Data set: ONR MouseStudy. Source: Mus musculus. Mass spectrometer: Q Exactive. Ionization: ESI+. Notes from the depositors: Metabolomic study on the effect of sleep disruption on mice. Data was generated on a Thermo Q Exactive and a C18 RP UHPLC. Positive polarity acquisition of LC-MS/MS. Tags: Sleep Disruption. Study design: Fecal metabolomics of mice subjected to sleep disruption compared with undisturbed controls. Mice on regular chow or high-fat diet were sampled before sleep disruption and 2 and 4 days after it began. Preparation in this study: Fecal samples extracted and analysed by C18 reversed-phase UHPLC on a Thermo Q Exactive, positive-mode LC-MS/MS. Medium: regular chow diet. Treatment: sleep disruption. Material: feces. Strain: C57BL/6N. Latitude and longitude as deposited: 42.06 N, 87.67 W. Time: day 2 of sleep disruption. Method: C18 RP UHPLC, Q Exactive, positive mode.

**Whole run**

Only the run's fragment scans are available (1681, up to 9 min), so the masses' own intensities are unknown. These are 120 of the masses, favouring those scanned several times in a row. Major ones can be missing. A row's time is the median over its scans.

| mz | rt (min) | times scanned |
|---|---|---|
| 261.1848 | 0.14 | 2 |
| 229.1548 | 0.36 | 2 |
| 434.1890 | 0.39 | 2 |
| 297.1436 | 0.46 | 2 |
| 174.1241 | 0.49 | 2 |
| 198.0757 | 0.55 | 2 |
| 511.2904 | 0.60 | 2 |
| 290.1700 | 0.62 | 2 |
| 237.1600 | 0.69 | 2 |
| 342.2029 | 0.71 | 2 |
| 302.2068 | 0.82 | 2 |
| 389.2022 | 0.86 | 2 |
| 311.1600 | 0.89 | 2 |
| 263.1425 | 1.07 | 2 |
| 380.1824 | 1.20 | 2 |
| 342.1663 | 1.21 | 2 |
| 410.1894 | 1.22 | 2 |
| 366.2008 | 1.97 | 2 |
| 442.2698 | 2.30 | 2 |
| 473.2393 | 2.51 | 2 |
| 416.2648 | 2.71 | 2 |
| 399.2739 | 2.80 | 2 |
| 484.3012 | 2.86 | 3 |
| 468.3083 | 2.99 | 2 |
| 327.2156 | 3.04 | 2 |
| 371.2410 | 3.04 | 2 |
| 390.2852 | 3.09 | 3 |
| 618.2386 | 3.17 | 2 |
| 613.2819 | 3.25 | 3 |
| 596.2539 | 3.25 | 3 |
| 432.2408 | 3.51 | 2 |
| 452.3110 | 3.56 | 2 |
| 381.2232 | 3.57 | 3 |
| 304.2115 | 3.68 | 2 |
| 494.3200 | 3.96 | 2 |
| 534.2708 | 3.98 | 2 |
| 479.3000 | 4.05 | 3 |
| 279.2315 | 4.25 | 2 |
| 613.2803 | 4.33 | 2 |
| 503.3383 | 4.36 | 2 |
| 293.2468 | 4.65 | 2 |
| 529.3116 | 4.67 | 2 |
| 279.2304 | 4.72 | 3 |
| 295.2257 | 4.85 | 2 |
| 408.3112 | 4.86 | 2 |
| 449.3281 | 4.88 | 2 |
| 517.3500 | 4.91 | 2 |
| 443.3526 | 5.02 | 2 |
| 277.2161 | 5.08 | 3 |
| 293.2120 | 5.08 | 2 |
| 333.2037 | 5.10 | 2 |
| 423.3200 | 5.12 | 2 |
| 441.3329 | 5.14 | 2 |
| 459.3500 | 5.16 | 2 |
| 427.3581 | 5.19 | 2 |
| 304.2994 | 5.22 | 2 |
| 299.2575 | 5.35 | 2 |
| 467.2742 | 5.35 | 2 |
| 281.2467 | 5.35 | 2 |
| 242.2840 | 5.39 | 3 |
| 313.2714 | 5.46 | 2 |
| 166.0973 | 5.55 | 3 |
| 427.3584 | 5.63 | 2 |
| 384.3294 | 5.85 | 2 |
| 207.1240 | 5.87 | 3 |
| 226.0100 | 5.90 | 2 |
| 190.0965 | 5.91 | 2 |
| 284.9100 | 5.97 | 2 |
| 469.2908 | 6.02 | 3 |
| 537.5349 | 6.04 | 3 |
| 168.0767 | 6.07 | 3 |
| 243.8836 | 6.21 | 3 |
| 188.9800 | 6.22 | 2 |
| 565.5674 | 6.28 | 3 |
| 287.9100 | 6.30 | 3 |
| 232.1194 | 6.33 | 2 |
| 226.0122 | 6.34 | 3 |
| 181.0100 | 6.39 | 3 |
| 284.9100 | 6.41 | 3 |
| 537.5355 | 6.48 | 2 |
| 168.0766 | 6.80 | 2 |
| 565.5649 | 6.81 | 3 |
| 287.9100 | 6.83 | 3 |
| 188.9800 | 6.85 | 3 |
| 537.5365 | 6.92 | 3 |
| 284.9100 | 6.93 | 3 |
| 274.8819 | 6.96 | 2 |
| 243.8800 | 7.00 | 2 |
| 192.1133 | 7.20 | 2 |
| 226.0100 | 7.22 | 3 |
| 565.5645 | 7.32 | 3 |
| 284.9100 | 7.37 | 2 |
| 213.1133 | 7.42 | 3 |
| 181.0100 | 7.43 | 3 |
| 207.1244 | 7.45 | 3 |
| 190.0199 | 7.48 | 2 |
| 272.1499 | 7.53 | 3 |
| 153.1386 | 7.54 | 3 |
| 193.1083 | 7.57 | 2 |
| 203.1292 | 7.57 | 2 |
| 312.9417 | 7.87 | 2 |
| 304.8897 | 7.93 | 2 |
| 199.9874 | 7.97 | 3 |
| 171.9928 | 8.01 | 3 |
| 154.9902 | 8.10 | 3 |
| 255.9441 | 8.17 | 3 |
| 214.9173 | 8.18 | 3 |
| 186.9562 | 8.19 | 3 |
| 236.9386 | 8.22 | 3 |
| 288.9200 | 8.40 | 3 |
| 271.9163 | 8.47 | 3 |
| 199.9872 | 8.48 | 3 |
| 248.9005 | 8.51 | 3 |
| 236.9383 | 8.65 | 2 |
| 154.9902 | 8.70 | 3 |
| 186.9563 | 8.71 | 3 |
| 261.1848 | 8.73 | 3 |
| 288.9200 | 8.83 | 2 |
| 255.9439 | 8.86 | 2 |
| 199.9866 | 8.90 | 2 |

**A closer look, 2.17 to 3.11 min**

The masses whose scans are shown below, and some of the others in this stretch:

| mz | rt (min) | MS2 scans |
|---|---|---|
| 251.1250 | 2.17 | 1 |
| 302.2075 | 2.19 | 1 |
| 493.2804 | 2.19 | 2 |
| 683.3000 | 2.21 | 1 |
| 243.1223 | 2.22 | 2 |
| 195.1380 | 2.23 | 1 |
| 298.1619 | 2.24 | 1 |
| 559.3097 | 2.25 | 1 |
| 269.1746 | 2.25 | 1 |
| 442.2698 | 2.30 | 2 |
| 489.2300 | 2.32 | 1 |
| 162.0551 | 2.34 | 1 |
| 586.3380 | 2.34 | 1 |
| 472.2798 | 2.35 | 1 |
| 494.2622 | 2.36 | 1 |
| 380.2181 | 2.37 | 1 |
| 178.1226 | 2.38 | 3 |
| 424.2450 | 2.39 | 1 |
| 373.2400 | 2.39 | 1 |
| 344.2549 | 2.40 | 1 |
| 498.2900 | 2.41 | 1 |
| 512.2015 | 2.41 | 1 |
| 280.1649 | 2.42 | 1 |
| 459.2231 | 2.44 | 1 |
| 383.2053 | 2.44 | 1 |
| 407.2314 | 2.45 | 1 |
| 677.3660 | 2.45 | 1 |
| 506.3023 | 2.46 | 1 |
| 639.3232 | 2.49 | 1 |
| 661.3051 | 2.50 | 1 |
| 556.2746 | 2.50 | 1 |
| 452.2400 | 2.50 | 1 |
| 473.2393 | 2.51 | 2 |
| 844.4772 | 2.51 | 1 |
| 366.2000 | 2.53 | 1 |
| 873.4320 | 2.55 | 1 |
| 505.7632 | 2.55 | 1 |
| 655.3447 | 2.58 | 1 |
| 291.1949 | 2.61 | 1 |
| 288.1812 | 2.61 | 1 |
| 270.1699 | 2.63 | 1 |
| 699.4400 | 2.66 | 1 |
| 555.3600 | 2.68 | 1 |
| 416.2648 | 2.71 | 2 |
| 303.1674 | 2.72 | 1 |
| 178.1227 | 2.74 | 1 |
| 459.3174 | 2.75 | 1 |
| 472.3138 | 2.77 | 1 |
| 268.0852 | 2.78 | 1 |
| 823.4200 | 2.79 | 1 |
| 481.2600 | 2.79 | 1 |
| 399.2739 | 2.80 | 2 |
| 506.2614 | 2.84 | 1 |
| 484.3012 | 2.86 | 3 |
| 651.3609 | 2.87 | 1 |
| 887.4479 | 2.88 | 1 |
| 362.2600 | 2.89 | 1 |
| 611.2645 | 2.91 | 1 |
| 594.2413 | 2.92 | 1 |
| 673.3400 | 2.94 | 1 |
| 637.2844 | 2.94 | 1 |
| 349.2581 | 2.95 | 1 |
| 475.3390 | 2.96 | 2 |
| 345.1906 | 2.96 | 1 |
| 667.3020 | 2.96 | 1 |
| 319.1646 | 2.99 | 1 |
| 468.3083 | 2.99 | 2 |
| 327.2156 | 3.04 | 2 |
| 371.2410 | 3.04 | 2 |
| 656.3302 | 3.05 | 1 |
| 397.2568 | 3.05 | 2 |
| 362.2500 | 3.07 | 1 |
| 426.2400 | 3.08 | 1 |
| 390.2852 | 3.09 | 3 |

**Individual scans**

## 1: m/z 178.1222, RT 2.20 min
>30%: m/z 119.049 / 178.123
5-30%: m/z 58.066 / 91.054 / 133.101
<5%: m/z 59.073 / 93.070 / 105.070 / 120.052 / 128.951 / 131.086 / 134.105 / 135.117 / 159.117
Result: Ion formula C11H16NO+; adduct and structure open.
Chance of each structure for C11H16NO [M]+:
(3-formylphenyl)methyl-trimethylazanium, C[N+](C)(C)Cc1cccc(C=O)c1, p=8%
(2-formylphenyl)methyl-trimethylazanium, C[N+](C)(C)Cc1ccccc1C=O, p=5%
other, p=87%
Assigned peaks:
58.066 C3H8N+
91.054 C7H7+ loss of C4H9NO
119.049 C8H7O+ loss of C3H9N
131.086 C10H11+ loss of CH5NO
133.101 C10H13+ loss of CH3NO
135.117 C10H15+ loss of HNCO
178.123 C11H16NO+ precursor

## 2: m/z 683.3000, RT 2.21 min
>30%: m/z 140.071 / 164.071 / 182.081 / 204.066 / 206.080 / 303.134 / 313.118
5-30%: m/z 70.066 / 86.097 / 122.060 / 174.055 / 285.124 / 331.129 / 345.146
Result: Small ions: 86.097 C5H12N+, 70.066 C4H8N+. No formula scored well. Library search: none.

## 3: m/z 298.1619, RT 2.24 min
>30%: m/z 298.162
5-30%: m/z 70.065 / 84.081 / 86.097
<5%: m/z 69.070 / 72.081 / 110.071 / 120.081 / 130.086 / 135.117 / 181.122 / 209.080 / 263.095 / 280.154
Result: Likely formula C13H25NO5 ([M+Na]+, ion C13H25NNaO5+). Another ion of the same compound would help confirm this.
Assigned peaks:
69.070 C5H9+
70.065 C4H8N+
72.081 C4H10N+
84.081 C5H10N+
86.097 C5H12N+
120.081 C8H10N+
130.086 C6H12NO2+
135.117 C10H15+
181.122 C11H17O2+
298.162 C13H25NNaO5+ precursor

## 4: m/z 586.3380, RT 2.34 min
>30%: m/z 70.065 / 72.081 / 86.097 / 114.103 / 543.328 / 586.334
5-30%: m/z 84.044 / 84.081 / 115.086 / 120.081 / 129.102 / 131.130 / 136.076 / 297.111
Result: Small ions: 131.130 C5H15N4+, 120.081 C8H10N+, 115.086 C5H11N2O+, 86.097 C5H12N+, 84.081 C5H10N+, 84.044 C4H6NO+, 72.081 C4H10N+, 70.065 C4H8N+. No formula scored well. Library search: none.

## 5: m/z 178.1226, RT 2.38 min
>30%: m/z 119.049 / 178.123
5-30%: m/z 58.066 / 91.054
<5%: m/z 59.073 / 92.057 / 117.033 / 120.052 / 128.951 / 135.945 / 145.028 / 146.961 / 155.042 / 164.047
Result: Ion formula C11H16NO+; adduct and structure open. Class: Benzene and substituted derivatives.
Chance of each structure for C11H16NO [M]+:
(3-formylphenyl)methyl-trimethylazanium, C[N+](C)(C)Cc1cccc(C=O)c1, p=34%
(2-formylphenyl)methyl-trimethylazanium, C[N+](C)(C)Cc1ccccc1C=O, p=27%
trimethyl(phenacyl)azanium, C[N+](C)(C)CC(=O)c1ccccc1, p=16%
(4-formylphenyl)methyl-trimethylazanium, C[N+](C)(C)Cc1ccc(C=O)cc1, p=4%
other, p=19%
Assigned peaks:
58.066 C3H8N+
91.054 C7H7+ loss of C4H9NO
119.049 C8H7O+ loss of C3H9N
178.123 C11H16NO+ precursor

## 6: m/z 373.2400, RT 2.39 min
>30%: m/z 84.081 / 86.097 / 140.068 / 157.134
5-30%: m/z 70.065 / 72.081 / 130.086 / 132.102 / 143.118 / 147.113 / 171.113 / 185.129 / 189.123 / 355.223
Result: Small ions: 86.097 C5H12N+, 84.081 C5H10N+, 72.081 C4H10N+, 70.065 C4H8N+. No formula scored well. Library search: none.

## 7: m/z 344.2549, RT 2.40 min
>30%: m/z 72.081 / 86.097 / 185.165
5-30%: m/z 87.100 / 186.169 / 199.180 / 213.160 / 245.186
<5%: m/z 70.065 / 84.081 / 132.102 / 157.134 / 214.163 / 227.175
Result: Likely formula C17H33N3O4 ([M+H]+, ion C17H34N3O4+). Class: Polypeptides.
Chance of each structure for C17H33N3O4 [M+H]+:
Val-Ile-Ile, CCC(C)C(NC(=O)C(NC(=O)C(N)C(C)C)C(C)CC)C(=O)O, p=6%
Val-Ile-Leu, CCC(C)C(NC(=O)C(N)C(C)C)C(=O)NC(CC(C)C)C(=O)O, p=4%
Val-Leu-Ile, CCC(C)C(NC(=O)C(CC(C)C)NC(=O)C(N)C(C)C)C(=O)O, p=3%
other, p=87%
Assigned peaks:
72.081 C4H10N+
84.081 C5H10N+
86.097 C5H12N+
157.134 C8H17N2O+
185.165 C10H21N2O+
199.180 C11H23N2O+
213.160 C11H21N2O2+
227.175 C12H23N2O2+
245.186 C12H25N2O3+ loss of C5H9NO

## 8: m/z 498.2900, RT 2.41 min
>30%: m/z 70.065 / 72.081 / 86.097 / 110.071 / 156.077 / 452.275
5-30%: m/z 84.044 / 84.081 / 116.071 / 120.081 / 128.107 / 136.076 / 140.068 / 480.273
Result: Small ions: 120.081 C8H10N+, 116.071 C5H10NO2+, 86.097 C5H12N+, 84.081 C5H10N+, 84.044 C4H6NO+, 72.081 C4H10N+, 70.065 C4H8N+. No formula scored well. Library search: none.

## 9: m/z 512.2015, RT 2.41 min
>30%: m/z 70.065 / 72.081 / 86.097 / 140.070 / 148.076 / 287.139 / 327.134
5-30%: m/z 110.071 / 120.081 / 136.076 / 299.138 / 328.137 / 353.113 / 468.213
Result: Best ion formula, uncertain: C26H30N3O8+.
Assigned peaks:
70.065 C4H8N+
72.081 C4H10N+
86.097 C5H12N+
110.071 C5H8N3+
120.081 C8H10N+
136.076 C8H10NO+
140.070 C7H10NO2+
148.076 C9H10NO+
287.139 C16H19N2O3+
299.138 C17H19N2O3+
327.134 C18H19N2O4+
353.113 C19H17N2O5+
468.213 C25H30N3O6+ loss of CO2

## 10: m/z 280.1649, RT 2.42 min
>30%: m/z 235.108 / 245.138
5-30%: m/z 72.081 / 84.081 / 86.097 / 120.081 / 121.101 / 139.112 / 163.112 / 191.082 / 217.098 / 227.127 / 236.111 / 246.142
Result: Best ion formula, uncertain: C14H22N3O3+.
Assigned peaks:
72.081 C4H10N+
84.081 C5H10N+
86.097 C5H12N+
120.081 C8H10N+
121.101 C9H13+
139.112 C9H15O+
163.112 C11H15O+
191.082 C10H11N2O2+ loss of C4H11NO
217.098 C12H13N2O2+
227.127 C10H17N3O3+•
235.108 C12H15N2O3+ loss of C2H7N

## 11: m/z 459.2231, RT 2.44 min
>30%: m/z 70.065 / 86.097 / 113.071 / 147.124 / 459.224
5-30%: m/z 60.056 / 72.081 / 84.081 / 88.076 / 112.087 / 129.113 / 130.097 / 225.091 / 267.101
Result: Small ions: 147.124 C5H15N4O+, 113.071 C5H9N2O+, 88.076 C4H10NO+, 86.097 C5H12N+, 84.081 C5H10N+, 72.081 C4H10N+, 70.065 C4H8N+. Formula candidates: C23H31N4O6+ 0.42. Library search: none.

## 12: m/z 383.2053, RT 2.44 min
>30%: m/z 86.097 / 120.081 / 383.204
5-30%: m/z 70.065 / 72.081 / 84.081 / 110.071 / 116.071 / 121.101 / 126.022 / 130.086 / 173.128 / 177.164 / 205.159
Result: Small ions: 121.101 C9H13+, 120.081 C8H10N+, 116.071 C5H10NO2+, 86.097 C5H12N+, 84.081 C5H10N+, 72.081 C4H10N+, 70.065 C4H8N+. No formula scored well. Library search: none.

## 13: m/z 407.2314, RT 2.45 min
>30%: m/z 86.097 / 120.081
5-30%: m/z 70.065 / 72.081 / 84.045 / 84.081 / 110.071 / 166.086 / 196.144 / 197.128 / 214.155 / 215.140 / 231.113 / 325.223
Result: [M+H]+ of C20H30N4O5; a weak lead is Gln-Leu-Phe, CC(C)CC(NC(=O)C(N)CCC(N)=O)C(=O)NC(Cc1ccccc1)C(=O)O or something close to it. Class: Polypeptides.
Assigned peaks:
70.065 C4H8N+
72.081 C4H10N+
84.045 C4H6NO+
84.081 C5H10N+
86.097 C5H12N+
110.071 C5H8N3+
120.081 C8H10N+
166.086 C9H12NO2+
196.144 C10H18N3O+
197.128 C10H17N2O2+
214.155 C10H20N3O2+
215.140 C10H19N2O3+
231.113 C13H15N2O2+
325.223 C16H29N4O3+ loss of C4H2O2

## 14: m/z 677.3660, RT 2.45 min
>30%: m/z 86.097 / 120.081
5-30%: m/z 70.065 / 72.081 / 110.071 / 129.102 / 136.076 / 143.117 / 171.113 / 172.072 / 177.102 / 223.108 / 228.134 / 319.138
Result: Small ions: 120.081 C8H10N+, 86.097 C5H12N+, 72.081 C4H10N+, 70.065 C4H8N+. No formula scored well. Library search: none.

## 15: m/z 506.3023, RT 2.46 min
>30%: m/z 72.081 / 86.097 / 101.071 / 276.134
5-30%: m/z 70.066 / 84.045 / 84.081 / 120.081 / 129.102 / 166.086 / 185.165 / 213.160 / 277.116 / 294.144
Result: Small ions: 120.081 C8H10N+, 101.071 C4H9N2O+, 86.097 C5H12N+, 84.081 C5H10N+, 84.045 C4H6NO+, 72.081 C4H10N+, 70.066 C4H8N+. No formula scored well. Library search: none.

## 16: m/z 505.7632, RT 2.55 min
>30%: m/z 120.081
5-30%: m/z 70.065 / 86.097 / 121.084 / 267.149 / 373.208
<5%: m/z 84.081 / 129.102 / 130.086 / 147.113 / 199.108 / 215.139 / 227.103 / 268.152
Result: Small ions: 120.081 C8H10N+, 86.097 C5H12N+, 70.065 C4H8N+. No formula scored well. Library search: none.

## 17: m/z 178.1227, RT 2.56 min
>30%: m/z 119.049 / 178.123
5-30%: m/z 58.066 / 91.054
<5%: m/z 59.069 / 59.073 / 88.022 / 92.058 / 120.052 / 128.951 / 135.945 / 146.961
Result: Ion formula C11H16NO+; adduct and structure open. Class: Benzene and substituted derivatives.
Chance of each structure for C11H16NO [M]+:
(3-formylphenyl)methyl-trimethylazanium, C[N+](C)(C)Cc1cccc(C=O)c1, p=34%
(2-formylphenyl)methyl-trimethylazanium, C[N+](C)(C)Cc1ccccc1C=O, p=27%
trimethyl(phenacyl)azanium, C[N+](C)(C)CC(=O)c1ccccc1, p=16%
(4-formylphenyl)methyl-trimethylazanium, C[N+](C)(C)Cc1ccc(C=O)cc1, p=4%
other, p=19%
Assigned peaks:
58.066 C3H8N+
91.054 C7H7+ loss of C4H9NO
119.049 C8H7O+ loss of C3H9N
178.123 C11H16NO+ precursor

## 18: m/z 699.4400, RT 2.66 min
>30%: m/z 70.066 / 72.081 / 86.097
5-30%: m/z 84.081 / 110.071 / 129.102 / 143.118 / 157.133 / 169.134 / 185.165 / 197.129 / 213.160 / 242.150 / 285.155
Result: Small ions: 86.097 C5H12N+, 84.081 C5H10N+, 72.081 C4H10N+, 70.066 C4H8N+. No formula scored well. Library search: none.

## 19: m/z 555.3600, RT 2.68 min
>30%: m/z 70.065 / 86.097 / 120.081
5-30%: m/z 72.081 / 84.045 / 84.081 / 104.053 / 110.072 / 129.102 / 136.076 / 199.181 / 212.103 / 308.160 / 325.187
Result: Small ions: 120.081 C8H10N+, 86.097 C5H12N+, 84.081 C5H10N+, 84.045 C4H6NO+, 72.081 C4H10N+, 70.065 C4H8N+. No formula scored well. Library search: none.

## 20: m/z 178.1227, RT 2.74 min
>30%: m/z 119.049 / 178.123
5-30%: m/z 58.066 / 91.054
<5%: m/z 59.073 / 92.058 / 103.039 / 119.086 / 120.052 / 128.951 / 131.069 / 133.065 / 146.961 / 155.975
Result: Ion formula C11H16NO+; adduct and structure open. Class: Benzene and substituted derivatives.
Chance of each structure for C11H16NO [M]+:
(3-formylphenyl)methyl-trimethylazanium, C[N+](C)(C)Cc1cccc(C=O)c1, p=34%
(2-formylphenyl)methyl-trimethylazanium, C[N+](C)(C)Cc1ccccc1C=O, p=27%
trimethyl(phenacyl)azanium, C[N+](C)(C)CC(=O)c1ccccc1, p=16%
(4-formylphenyl)methyl-trimethylazanium, C[N+](C)(C)Cc1ccc(C=O)cc1, p=4%
other, p=19%
Assigned peaks:
58.066 C3H8N+
91.054 C7H7+ loss of C4H9NO
119.049 C8H7O+ loss of C3H9N
178.123 C11H16NO+ precursor

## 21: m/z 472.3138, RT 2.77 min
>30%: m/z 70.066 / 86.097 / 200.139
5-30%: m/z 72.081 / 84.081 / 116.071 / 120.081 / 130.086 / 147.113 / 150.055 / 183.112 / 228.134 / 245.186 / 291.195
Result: Likely formula C22H41N5O6 ([M+H]+, ion C22H42N5O6+).
Assigned peaks:
70.066 C4H8N+
72.081 C4H10N+
84.081 C5H10N+
86.097 C5H12N+
116.071 C5H10NO2+
120.081 C8H10N+
130.086 C6H12NO2+
147.113 C6H15N2O2+
150.055 C8H8NO2+
183.112 C9H15N2O2+
200.139 C9H18N3O2+
228.134 C10H18N3O3+
245.186 C12H25N2O3+
291.195 C18H27O3+

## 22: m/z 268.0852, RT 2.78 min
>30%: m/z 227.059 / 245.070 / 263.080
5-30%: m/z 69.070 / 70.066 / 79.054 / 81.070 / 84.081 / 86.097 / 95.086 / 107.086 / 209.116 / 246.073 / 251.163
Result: Small ions: 107.086 C8H11+, 95.086 C7H11+, 86.097 C5H12N+, 84.081 C5H10N+, 81.070 C6H9+, 79.054 C6H7+, 70.066 C4H8N+, 69.070 C5H9+. No formula scored well. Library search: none.

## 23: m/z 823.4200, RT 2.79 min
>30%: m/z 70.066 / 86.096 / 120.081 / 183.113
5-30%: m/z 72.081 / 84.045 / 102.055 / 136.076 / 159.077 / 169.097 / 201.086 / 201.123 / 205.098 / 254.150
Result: Likely formula C37H58N8O13 ([M+H]+, ion C37H59N8O13+).
Assigned peaks:
70.066 C4H8N+
72.081 C4H10N+
84.045 C4H6NO+
86.096 C5H12N+
102.055 C4H8NO2+
120.081 C8H10N+
136.076 C8H10NO+
159.077 C6H11N2O3+
169.097 C8H13N2O2+
183.113 C9H15N2O2+
201.086 C8H13N2O4+
201.123 C9H17N2O3+
205.098 C11H13N2O2+
254.150 C12H20N3O3+

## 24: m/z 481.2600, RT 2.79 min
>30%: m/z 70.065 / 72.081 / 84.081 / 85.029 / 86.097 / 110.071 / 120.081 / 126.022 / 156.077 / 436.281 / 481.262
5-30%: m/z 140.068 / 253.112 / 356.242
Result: Likely formula C21H40N2O8S ([M+H]+, ion C21H41N2O8S+). A better scan would help confirm this.
Chance of each structure for C21H40N2O8S [M+H]+:
C[N+](C)(C)CC(CC(=O)[O-])OC(=O)CCCCCCCCCCC(=O)NCCS(=O)(=O)O (in silico), p=15%
other, p=85%
Assigned peaks:
70.065 C4H8N+
72.081 C4H10N+
84.081 C5H10N+
85.029 C4H5O2+
86.097 C5H12N+
120.081 C8H10N+
126.022 C2H8NO3S+
253.112 C10H21O5S+
356.242 C19H34NO5+
481.262 C21H41N2O8S+ precursor

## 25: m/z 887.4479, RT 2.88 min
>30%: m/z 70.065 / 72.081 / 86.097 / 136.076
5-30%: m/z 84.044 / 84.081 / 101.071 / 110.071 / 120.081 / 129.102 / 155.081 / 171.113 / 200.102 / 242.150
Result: Small ions: 120.081 C8H10N+, 101.071 C4H9N2O+, 86.097 C5H12N+, 84.081 C5H10N+, 84.044 C4H6NO+, 72.081 C4H10N+, 70.065 C4H8N+. No formula scored well. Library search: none.

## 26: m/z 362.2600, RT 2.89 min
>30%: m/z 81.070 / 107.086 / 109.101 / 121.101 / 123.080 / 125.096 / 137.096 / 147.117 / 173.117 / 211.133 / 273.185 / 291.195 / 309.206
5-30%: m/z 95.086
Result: Small ions: 147.117 C11H15+, 121.101 C9H13+, 109.101 C8H13+, 107.086 C8H11+, 95.086 C7H11+, 81.070 C6H9+. No formula scored well. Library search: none.

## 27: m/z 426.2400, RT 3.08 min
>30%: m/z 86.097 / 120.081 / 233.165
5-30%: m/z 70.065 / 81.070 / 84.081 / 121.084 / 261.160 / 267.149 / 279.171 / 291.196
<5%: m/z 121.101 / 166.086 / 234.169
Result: Likely formula C24H31N3O4 ([M+H]+, ion C24H32N3O4+). Class: Polypeptides.
Chance of each structure for C24H31N3O4 [M+H]+:
Phe-Leu-Phe, CC(C)CC(NC(=O)C(N)Cc1ccccc1)C(=O)NC(Cc1ccccc1)C(=O)O, p=25%
Leu-Phe-Phe, CC(C)CC(N)C(=O)NC(Cc1ccccc1)C(=O)NC(Cc1ccccc1)C(=O)O, p=14%
Phe-Phe-Leu, CC(C)CC(NC(=O)C(Cc1ccccc1)NC(=O)C(N)Cc1ccccc1)C(=O)O, p=4%
Phe-Ile-Phe, CCC(C)C(NC(=O)C(N)Cc1ccccc1)C(=O)NC(Cc1ccccc1)C(=O)O, p=3%
other, p=54%
Assigned peaks:
70.065 C4H8N+
81.070 C6H9+
84.081 C5H10N+
86.097 C5H12N+
120.081 C8H10N+
121.101 C9H13+
166.086 C9H12NO2+
233.165 C14H21N2O+
261.160 C15H21N2O2+
267.149 C17H19N2O+
279.171 C15H23N2O3+
291.196 C18H27O3+

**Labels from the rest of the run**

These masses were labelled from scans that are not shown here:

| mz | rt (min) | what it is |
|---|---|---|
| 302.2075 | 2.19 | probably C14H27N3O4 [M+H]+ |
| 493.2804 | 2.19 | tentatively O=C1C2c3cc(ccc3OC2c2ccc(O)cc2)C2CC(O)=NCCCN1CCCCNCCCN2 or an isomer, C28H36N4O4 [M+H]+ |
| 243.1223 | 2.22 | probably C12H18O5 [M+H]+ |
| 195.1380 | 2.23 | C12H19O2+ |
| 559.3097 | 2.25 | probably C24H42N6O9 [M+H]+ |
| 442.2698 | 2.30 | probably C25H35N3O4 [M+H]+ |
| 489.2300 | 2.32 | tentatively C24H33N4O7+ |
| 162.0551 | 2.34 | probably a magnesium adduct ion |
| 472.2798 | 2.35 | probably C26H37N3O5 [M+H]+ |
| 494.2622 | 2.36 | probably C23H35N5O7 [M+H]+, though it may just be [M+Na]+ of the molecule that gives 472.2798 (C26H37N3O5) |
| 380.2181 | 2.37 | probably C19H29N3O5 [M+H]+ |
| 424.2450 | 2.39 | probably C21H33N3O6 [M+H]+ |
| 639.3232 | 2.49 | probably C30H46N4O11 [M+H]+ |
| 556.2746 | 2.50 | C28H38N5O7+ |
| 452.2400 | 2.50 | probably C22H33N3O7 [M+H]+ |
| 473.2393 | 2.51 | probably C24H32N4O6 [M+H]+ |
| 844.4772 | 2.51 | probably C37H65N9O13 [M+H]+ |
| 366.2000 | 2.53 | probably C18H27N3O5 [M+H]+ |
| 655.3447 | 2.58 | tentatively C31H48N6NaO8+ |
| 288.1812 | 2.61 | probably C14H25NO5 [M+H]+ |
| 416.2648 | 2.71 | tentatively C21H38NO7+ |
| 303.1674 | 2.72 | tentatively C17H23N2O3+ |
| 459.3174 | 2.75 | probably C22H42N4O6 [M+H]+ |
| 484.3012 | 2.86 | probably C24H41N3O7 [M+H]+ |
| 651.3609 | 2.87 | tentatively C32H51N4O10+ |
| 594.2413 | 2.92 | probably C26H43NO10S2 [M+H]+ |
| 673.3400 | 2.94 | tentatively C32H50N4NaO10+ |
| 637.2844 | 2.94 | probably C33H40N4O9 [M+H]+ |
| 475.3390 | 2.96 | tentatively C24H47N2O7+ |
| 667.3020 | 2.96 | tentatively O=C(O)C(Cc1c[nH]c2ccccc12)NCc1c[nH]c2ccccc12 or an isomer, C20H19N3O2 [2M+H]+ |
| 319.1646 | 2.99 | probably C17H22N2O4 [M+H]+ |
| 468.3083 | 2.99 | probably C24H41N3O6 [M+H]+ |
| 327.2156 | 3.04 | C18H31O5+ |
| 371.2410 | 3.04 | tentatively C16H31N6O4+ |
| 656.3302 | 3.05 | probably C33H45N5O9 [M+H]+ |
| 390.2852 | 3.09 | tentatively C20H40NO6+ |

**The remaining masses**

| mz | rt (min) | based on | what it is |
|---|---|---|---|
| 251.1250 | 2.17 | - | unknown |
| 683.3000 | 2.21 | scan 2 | unknown |
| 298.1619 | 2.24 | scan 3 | probably C13H25NO5 [M+Na]+ |
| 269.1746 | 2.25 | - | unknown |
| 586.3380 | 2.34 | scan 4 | unknown |
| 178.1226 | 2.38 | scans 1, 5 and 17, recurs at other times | C11H16NO+ (perhaps background, or a peak's tail) |
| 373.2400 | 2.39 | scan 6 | unknown |
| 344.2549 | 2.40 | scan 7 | probably C17H33N3O4 [M+H]+ |
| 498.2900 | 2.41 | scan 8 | unknown |
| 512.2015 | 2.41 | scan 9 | tentatively C26H30N3O8+ |
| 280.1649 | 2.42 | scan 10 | tentatively C14H22N3O3+ |
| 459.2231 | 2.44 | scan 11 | unknown |
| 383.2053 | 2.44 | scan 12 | unknown |
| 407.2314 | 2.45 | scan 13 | tentatively Gln-Leu-Phe or an isomer, C20H30N4O5 [M+H]+ |
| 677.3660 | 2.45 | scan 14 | unknown |
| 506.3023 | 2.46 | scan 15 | unknown |
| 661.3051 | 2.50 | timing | probably [M+Na]+ of the molecule that gives 639.3232 (C30H46N4O11) |
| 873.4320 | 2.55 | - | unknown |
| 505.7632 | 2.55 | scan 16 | unknown |
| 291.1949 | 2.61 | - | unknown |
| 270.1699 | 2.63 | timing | probably [M+H-H2O]+ of the molecule that gives 288.1812 (C14H25NO5) |
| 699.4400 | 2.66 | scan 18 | unknown |
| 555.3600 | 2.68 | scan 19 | unknown |
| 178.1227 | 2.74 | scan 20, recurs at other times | C11H16NO+ (perhaps background, or a peak's tail) |
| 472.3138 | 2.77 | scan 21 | probably C22H41N5O6 [M+H]+ |
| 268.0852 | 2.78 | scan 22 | unknown |
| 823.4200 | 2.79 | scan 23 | probably C37H58N8O13 [M+H]+ |
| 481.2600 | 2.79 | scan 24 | probably C21H40N2O8S [M+H]+ |
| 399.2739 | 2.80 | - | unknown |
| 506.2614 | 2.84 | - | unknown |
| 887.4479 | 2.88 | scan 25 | unknown |
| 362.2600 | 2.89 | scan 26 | unknown |
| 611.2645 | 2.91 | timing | probably [M+NH4]+ of the molecule that gives 594.2413 (C26H43NO10S2) |
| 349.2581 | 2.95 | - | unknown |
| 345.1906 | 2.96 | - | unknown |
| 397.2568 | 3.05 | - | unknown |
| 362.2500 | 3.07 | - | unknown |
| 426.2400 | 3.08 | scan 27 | probably C24H31N3O4 [M+H]+ |

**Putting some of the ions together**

- At 2.49 min, 2 masses probably come from one molecule, C30H46N4O11: 639.3232 [M+H]+ and 661.3051 [M+Na]+.
- At 2.61 min, 2 masses probably come from one molecule, C14H25NO5: 288.1812 [M+H]+ and 270.1699 [M+H-H2O]+.
- At 2.92 min, 2 masses probably come from one molecule, C26H43NO10S2: 594.2413 [M+H]+ and 611.2645 [M+NH4]+.